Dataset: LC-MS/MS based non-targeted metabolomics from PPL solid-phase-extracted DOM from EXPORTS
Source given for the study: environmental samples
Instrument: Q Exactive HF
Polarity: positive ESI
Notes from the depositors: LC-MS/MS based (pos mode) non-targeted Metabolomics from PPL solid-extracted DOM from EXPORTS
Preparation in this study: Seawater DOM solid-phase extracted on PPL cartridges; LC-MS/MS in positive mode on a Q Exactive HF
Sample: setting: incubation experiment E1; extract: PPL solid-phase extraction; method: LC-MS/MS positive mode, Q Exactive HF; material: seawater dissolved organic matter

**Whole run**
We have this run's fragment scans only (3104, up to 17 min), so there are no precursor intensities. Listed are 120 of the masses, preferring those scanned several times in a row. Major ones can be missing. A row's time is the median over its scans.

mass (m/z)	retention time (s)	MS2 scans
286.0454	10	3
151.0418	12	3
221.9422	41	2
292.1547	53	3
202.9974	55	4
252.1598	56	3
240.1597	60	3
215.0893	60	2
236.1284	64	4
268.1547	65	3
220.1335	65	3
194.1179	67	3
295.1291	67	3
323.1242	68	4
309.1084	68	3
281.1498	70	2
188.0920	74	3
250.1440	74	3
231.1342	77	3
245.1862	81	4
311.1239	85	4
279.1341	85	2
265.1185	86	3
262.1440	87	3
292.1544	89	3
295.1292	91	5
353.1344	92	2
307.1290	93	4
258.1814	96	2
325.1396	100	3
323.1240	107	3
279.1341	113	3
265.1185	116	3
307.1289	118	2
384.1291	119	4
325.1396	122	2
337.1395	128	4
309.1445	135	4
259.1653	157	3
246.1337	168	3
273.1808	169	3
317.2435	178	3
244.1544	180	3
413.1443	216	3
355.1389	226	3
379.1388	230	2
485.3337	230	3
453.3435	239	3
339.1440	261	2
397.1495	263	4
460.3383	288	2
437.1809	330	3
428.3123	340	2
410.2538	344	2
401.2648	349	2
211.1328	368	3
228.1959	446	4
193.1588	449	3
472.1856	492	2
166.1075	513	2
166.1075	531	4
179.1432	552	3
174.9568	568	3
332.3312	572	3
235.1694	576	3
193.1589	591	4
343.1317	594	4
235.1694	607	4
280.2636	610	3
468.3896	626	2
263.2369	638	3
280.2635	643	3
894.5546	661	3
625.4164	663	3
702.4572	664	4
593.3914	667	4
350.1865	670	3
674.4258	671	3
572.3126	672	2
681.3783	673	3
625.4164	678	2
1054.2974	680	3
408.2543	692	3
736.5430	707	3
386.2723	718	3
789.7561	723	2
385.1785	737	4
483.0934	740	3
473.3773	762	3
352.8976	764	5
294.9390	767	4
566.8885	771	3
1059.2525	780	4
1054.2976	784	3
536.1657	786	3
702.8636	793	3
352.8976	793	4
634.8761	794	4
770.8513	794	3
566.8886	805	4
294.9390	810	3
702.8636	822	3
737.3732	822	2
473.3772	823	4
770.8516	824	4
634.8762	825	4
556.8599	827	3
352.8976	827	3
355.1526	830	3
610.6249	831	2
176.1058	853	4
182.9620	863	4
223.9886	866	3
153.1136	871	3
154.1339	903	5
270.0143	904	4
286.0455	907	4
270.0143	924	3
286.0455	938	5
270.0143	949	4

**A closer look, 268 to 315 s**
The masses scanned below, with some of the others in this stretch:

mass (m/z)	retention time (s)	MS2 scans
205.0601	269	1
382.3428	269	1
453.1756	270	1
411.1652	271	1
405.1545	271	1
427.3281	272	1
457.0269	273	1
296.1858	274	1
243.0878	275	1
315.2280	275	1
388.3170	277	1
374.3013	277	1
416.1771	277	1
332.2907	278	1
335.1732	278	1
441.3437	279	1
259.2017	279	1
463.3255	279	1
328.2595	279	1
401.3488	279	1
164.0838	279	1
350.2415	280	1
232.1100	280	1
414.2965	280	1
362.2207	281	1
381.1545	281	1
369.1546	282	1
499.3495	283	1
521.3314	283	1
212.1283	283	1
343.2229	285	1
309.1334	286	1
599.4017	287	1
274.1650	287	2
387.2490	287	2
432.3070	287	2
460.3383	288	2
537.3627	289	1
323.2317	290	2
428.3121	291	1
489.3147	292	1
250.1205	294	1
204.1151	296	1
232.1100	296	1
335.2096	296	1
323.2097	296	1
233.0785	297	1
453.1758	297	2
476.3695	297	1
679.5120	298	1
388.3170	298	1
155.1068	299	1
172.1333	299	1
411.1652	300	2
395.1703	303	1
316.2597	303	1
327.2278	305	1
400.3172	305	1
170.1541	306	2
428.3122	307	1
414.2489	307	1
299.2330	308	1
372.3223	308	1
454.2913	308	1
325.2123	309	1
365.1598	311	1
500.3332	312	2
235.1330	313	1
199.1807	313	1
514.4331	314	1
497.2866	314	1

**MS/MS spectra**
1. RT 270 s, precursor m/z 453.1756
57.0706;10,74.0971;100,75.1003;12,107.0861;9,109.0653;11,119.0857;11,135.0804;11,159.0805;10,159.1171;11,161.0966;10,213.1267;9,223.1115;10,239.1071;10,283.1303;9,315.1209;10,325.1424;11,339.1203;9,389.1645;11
Ion formula probably C22H29O10+. This scan alone may not settle the call. Some main peaks are unassigned, so the spectrum may be mixed.

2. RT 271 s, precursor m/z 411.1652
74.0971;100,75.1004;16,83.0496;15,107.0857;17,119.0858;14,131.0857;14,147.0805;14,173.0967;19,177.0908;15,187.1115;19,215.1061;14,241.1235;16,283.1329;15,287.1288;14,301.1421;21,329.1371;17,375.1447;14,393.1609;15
Likely formula C20H26O9 ([M+H]+, ion C20H27O9+).
Peaks: 375.1447: C20H23O7+; 287.1288: C17H19O4+; 283.1329: C18H19O3+; 241.1235: C16H17O2+; 187.1115: C13H15O+; 177.0908: C11H13O2+; 173.0967: C12H13O+; 147.0805: C10H11O+; 131.0857: C10H11+; 119.0858: C9H11+; 107.0857: C8H11+; 83.0496: C5H7O+

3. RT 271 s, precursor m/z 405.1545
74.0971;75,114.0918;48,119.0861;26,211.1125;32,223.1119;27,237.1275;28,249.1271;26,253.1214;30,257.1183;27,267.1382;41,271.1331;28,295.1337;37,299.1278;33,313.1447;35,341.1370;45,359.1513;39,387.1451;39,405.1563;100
Ion formula probably C21H25O8+.
Structure candidates for C21H24O8 [M+H]+, most likely first: 0.10 CC(=O)OC1C=CC23OC(=O)C1(C)C2C(C(=O)O)C12CC(=O)C(CO)(CCC13)C2; 0.03 C=C1CC23CC1(O)CCC2C12C=C(OC(C)=O)C(O)C(C)(C(=O)O1)C2C3C(=O)O; 0.87 not listed
Peaks: 405.1563: C21H25O8+ (precursor); 387.1451: C21H23O7+; 313.1447: C19H21O4+; 299.1278: C18H19O4+; 295.1337: C19H19O3+; 271.1331: C17H19O3+; 267.1382: C18H19O2+; 257.1183: C16H17O3+; 237.1275: C17H17O+; 223.1119: C16H15O+; 211.1125: C15H15O+; 119.0861: C9H11+

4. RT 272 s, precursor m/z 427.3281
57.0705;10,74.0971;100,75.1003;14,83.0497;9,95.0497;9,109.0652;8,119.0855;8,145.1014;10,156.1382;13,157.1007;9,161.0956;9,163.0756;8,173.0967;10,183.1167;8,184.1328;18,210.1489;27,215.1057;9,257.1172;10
Likely formula C22H42N4O4 ([M+H]+, ion C22H43N4O4+). This scan alone may not settle the call.
Peaks: 210.1489: C12H20NO2+; 183.1167: C14H15+; 173.0967: C12H13O+; 163.0756: C10H11O2+; 157.1007: C12H13+; 156.1382: C9H18NO+; 145.1014: C11H13+; 119.0855: C9H11+; 109.0652: C7H9O+; 95.0497: C6H7O+; 83.0497: C5H7O+; 74.0971: C4H12N+; 57.0705: C4H9+

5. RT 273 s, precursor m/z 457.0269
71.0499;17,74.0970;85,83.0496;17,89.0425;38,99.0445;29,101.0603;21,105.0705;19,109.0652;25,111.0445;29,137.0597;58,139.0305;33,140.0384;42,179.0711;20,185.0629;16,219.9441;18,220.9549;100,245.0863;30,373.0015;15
Low-mass fragments fit 111.0445 C6H7O2+, 109.0652 C7H9O+, 105.0705 C8H9+, 101.0603 C5H9O2+, 99.0445 C5H7O2+, 83.0496 C5H7O+, 74.0970 C4H12N+. No formula scored well. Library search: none.

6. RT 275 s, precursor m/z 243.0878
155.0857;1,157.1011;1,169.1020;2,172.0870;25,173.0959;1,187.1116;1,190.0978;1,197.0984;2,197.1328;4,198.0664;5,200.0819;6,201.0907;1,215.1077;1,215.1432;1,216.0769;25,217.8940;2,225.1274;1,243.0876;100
Tentatively lumichrome, Cc1cc2nc3[nH]c(=O)[nH]c(=O)c3nc2cc1C (C12H10N4O2, [M+H]+).
Structure candidates for C12H10N4O2 [M+H]+, most likely first: 0.67 lumichrome, Cc1cc2nc3[nH]c(=O)[nH]c(=O)c3nc2cc1C; 0.07 8,9-dimethyl-1H-pyrimido[5,4-c]cinnoline-2,4-dione, Cc1cc2nnc3c(=O)[nH]c(=O)[nH]c3c2cc1C; 0.26 not listed
Peaks: 243.0876: C12H11N4O2+ (precursor); 216.0769: C11H10N3O2+; 200.0819: C11H10N3O+; 198.0664: C11H8N3O+; 172.0870: C10H10N3+

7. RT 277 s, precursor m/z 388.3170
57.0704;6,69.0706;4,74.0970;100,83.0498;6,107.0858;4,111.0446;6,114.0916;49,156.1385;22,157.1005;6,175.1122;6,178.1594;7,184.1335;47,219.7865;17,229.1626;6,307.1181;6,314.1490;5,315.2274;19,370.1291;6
Low-mass fragments fit 156.1385 C9H18NO+, 114.0916 C6H12NO+, 111.0446 C6H7O2+, 83.0498 C5H7O+, 74.0970 C4H12N+, 57.0704 C4H9+. Tentative formulas, best first: C20H42N3O4+ 0.09. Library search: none.

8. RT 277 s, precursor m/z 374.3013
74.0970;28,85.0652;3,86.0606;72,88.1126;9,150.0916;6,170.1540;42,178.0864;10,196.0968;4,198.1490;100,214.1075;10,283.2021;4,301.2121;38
Low-mass fragments fit 170.1540 C10H20NO+, 150.0916 C9H12NO+, 88.1126 C5H14N+, 86.0606 C4H8NO+, 74.0970 C4H12N+. Tentative formulas, best first: C19H40N3O4+ 0.08. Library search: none.

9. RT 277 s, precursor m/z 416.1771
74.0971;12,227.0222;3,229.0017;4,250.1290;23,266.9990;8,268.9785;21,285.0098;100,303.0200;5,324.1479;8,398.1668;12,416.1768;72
Likely siloxane background ion.

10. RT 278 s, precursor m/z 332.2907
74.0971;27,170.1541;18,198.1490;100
Low-mass fragments fit 170.1541 C10H20NO+, 74.0971 C4H12N+. No formula scored well. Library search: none.

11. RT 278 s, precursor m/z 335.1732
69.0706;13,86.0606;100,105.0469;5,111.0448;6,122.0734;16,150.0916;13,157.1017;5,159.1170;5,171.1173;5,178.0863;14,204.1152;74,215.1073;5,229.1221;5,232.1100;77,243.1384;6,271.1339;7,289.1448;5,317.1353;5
Likely calcium adduct ion: CaC12H29N3O5+.

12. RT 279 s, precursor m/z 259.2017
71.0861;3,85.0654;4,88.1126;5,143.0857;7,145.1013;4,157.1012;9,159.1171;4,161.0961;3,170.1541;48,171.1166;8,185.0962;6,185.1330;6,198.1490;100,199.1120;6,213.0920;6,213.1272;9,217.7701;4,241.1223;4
Ion formula probably C13H27N2O3+.
Peaks: 198.1490: C11H20NO2+; 170.1541: C10H20NO+; 159.1171: C12H15+; 88.1126: C5H14N+

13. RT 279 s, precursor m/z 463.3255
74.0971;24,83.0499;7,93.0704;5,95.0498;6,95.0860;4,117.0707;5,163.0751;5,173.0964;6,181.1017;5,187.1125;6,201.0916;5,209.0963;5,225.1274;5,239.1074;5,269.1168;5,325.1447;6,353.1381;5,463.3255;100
Low-mass fragments fit 117.0707 C9H9+, 95.0860 C7H11+, 95.0498 C6H7O+, 93.0704 C7H9+, 83.0499 C5H7O+, 74.0971 C4H12N+. No formula scored well. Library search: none.

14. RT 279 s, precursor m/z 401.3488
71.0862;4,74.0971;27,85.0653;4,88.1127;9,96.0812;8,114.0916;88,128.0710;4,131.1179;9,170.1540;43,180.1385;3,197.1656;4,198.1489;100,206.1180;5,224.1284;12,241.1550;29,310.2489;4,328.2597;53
Low-mass fragments fit 170.1540 C10H20NO+, 131.1179 C6H15N2O+, 114.0916 C6H12NO+, 96.0812 C6H10N+, 88.1127 C5H14N+, 74.0971 C4H12N+. Tentative formulas, best first: C21H45N4O3+ 0.14. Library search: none.

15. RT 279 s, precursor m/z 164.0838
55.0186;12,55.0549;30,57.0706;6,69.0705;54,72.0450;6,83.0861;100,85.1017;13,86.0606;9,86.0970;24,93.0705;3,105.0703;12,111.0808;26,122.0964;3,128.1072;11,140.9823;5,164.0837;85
Neutral losses: HCl to 128.1072. Low-mass fragments fit 128.1072 C7H14NO+, 111.0808 C7H11O+, 105.0703 C8H9+, 86.0970 C5H12N+, 86.0606 C4H8NO+, 85.1017 C6H13+, 83.0861 C6H11+, 72.0450 C3H6NO+, 69.0705 C5H9+. Commonly read as 86.0970 (leucine or isoleucine immonium), though other structures fit. No formula scored well. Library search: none.

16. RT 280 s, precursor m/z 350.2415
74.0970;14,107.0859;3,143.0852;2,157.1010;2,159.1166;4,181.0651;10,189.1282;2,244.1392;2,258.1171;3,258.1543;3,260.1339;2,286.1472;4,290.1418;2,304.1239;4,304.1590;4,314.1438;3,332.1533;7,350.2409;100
Composition C17H33N3NaO3+; not identified further. This ion alone may not settle the call.

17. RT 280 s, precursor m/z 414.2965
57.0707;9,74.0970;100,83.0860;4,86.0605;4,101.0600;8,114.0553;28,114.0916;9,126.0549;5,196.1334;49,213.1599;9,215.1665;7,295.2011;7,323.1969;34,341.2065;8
Likely formula C21H39N3O5 ([M+H]+, ion C21H40N3O5+). This scan alone may not settle the call.
Peaks: 213.1599: C11H21N2O2+; 196.1334: C11H18NO2+; 126.0549: C6H8NO2+; 114.0916: C6H12NO+; 114.0553: C5H8NO2+; 101.0600: C5H9O2+; 74.0970: C4H12N+; 57.0707: C4H9+

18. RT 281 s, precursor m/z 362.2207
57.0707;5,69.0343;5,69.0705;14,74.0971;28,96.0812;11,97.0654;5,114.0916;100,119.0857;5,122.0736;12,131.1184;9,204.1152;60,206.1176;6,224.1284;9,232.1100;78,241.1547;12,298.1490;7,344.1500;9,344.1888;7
Low-mass fragments fit 131.1184 C6H15N2O+, 114.0916 C6H12NO+, 96.0812 C6H10N+, 74.0971 C4H12N+, 69.0705 C5H9+. No formula scored well. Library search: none.

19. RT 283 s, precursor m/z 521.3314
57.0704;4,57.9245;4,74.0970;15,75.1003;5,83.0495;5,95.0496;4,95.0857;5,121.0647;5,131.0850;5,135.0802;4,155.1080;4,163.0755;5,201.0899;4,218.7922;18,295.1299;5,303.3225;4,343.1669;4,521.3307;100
Ion formula probably C25H46N4NaO6+. This ion alone may not settle the call.
Peaks: 521.3307: C25H46N4NaO6+ (precursor); 295.1299: C14H19N2O5+; 201.0899: C11H14NaO2+; 163.0755: C10H11O2+; 155.1080: C9H15O2+; 135.0802: C9H11O+; 131.0850: C10H11+; 121.0647: C8H9O+; 95.0857: C7H11+; 95.0496: C6H7O+; 83.0495: C5H7O+; 74.0970: C4H12N+; 57.0704: C4H9+

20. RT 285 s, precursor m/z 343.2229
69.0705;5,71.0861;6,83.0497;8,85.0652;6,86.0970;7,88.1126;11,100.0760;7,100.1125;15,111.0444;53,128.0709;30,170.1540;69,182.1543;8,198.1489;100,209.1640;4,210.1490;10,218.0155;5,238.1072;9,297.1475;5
Likely formula C17H30N2O5 ([M+H]+, ion C17H31N2O5+).
Peaks: 210.1490: C12H20NO2+; 198.1489: C11H20NO2+; 182.1543: C11H20NO+; 170.1540: C10H20NO+; 128.0709: C6H10NO2+; 111.0444: C6H7O2+; 100.1125: C6H14N+; 100.0760: C5H10NO+; 88.1126: C5H14N+; 86.0970: C5H12N+; 85.0652: C5H9O+; 83.0497: C5H7O+; 71.0861: C5H11+; 69.0705: C5H9+

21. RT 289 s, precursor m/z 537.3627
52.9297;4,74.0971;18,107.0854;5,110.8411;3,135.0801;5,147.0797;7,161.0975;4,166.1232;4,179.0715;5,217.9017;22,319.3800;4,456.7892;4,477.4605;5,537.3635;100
Low-mass fragments fit 166.1232 C10H16NO+, 107.0854 C8H11+, 74.0971 C4H12N+. No formula scored well. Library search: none.

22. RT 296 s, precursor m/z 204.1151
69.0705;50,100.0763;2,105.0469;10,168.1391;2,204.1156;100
Ion formula probably C10H19ClNO+. May be an in-source fragment.
Peaks: 204.1156: C10H19ClNO+ (precursor); 168.1391: C10H18NO+; 105.0469: C5H10Cl+; 69.0705: C5H9+

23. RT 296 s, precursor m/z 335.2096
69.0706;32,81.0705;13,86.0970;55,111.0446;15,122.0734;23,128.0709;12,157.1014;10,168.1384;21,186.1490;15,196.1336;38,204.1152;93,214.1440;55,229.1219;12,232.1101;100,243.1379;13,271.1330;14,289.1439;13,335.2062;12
Likely calcium adduct ion: CaC13H33N3O4+.

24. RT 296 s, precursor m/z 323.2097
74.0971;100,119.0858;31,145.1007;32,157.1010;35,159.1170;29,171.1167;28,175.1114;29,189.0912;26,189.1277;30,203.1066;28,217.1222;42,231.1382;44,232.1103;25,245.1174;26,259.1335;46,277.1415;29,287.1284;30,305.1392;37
Low-mass fragments fit 159.1170 C12H15+, 119.0858 C9H11+, 74.0971 C4H12N+. No formula scored well. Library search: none.

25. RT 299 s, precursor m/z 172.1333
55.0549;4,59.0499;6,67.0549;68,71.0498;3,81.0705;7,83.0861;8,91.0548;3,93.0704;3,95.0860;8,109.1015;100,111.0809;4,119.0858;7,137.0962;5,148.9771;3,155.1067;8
Composition C9H18NO2+; not identified further.
Peaks: 155.1067: C9H15O2+; 137.0962: C9H13O+; 119.0858: C9H11+; 109.1015: C8H13+; 95.0860: C7H11+; 83.0861: C6H11+; 81.0705: C6H9+; 67.0549: C5H7+; 59.0499: C3H7O+; 55.0549: C4H7+

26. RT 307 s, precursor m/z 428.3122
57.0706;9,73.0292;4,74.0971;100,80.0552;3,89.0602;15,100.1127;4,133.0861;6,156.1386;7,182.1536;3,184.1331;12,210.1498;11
Likely formula C22H41N3O5 ([M+H]+, ion C22H42N3O5+). This scan alone may not settle the call.
Structure candidates for C22H41N3O5 [M+H]+, most likely first: 0.15 CCC(=O)NCCCCCC(=O)NCCCCCC(=O)NCCCCCC(=O)OC (in silico); 0.85 not listed
Peaks: 210.1498: C12H20NO2+; 184.1331: C10H18NO2+; 156.1386: C9H18NO+; 74.0971: C4H12N+; 57.0706: C4H9+

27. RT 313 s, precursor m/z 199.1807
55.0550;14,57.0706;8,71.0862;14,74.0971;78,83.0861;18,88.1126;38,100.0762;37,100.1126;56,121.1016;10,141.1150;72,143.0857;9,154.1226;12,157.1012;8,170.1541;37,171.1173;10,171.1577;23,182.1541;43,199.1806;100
Likely formula C11H22N2O ([M+H]+, ion C11H23N2O+).
Peaks: 199.1806: C11H23N2O+ (precursor); 182.1541: C11H20NO+; 170.1541: C10H20NO+; 154.1226: C9H16NO+; 121.1016: C9H13+; 100.1126: C6H14N+; 100.0762: C5H10NO+; 88.1126: C5H14N+; 83.0861: C6H11+; 74.0971: C4H12N+; 71.0862: C5H11+; 57.0706: C4H9+; 55.0550: C4H7+

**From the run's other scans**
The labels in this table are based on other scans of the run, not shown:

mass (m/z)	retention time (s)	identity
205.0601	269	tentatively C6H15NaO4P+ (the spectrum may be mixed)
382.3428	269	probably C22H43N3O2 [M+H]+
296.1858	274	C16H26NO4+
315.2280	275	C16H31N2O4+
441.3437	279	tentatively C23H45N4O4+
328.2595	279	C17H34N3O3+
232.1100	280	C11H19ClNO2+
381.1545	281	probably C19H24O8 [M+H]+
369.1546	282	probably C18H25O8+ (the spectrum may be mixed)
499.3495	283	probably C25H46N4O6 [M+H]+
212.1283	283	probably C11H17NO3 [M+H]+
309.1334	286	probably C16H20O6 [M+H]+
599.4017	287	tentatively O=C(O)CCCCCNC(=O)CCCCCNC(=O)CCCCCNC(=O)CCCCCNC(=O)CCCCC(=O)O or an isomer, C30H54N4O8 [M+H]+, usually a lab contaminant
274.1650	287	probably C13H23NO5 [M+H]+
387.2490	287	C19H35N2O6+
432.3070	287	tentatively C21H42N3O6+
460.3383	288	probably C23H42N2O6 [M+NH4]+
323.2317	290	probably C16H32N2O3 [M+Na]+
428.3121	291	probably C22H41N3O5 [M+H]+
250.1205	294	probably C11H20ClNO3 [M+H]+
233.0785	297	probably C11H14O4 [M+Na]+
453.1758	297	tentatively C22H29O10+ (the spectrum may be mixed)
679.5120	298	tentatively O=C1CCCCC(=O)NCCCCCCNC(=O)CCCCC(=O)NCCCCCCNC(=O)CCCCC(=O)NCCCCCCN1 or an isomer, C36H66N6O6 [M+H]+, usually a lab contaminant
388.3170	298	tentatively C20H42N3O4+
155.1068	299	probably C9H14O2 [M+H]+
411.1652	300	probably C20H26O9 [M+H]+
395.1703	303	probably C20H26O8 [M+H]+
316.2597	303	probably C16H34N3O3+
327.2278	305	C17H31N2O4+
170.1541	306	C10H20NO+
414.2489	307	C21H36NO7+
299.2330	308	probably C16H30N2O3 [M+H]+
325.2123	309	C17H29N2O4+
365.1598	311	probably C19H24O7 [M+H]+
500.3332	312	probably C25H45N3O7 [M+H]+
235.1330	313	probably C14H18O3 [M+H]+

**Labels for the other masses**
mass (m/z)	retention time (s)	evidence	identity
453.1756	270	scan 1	tentatively C22H29O10+ (the spectrum may be mixed)
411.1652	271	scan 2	probably C20H26O9 [M+H]+
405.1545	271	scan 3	tentatively C21H25O8+
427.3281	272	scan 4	probably C22H42N4O4 [M+H]+
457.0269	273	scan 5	not assigned
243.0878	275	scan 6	tentatively lumichrome, C12H10N4O2 [M+H]+
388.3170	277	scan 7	not assigned
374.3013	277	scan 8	not assigned
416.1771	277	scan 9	probably a siloxane background ion
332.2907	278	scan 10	not assigned
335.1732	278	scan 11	probably a calcium adduct ion
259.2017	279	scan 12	tentatively C13H27N2O3+
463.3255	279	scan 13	not assigned
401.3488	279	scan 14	not assigned
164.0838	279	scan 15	not assigned
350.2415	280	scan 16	probably C17H33N3NaO3+
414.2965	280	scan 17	probably C21H39N3O5 [M+H]+
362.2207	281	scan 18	not assigned
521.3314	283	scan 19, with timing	probably [M+Na]+ of the molecule that gives 499.3495 (C25H46N4O6)
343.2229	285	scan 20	probably C17H30N2O5 [M+H]+
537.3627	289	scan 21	not assigned
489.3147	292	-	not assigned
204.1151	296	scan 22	tentatively C10H19ClNO+
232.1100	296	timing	probably [M+H-H2O]+ of the molecule that gives 250.1205 (C11H20ClNO3)
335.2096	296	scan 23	probably a calcium adduct ion
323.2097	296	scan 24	not assigned
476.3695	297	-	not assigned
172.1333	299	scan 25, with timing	probably [M+NH4]+ of the molecule that gives 155.1068 (C9H14O2)
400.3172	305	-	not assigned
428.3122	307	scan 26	probably C22H41N3O5 [M+H]+
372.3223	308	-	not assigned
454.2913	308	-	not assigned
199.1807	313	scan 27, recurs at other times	probably C11H22N2O [M+H]+ (perhaps background, or a peak's tail)
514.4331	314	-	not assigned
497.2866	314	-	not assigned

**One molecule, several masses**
- At 283 s, 2 masses probably come from one molecule, C25H46N4O6: 499.3495 [M+H]+ and 521.3314 [M+Na]+.
- At 294 s, 2 masses probably come from one molecule, C11H20ClNO3: 250.1205 [M+H]+ and 232.1100 [M+H-H2O]+.
- At 299 s, 2 masses probably come from one molecule, C9H14O2: 155.1068 [M+H]+ and 172.1333 [M+NH4]+.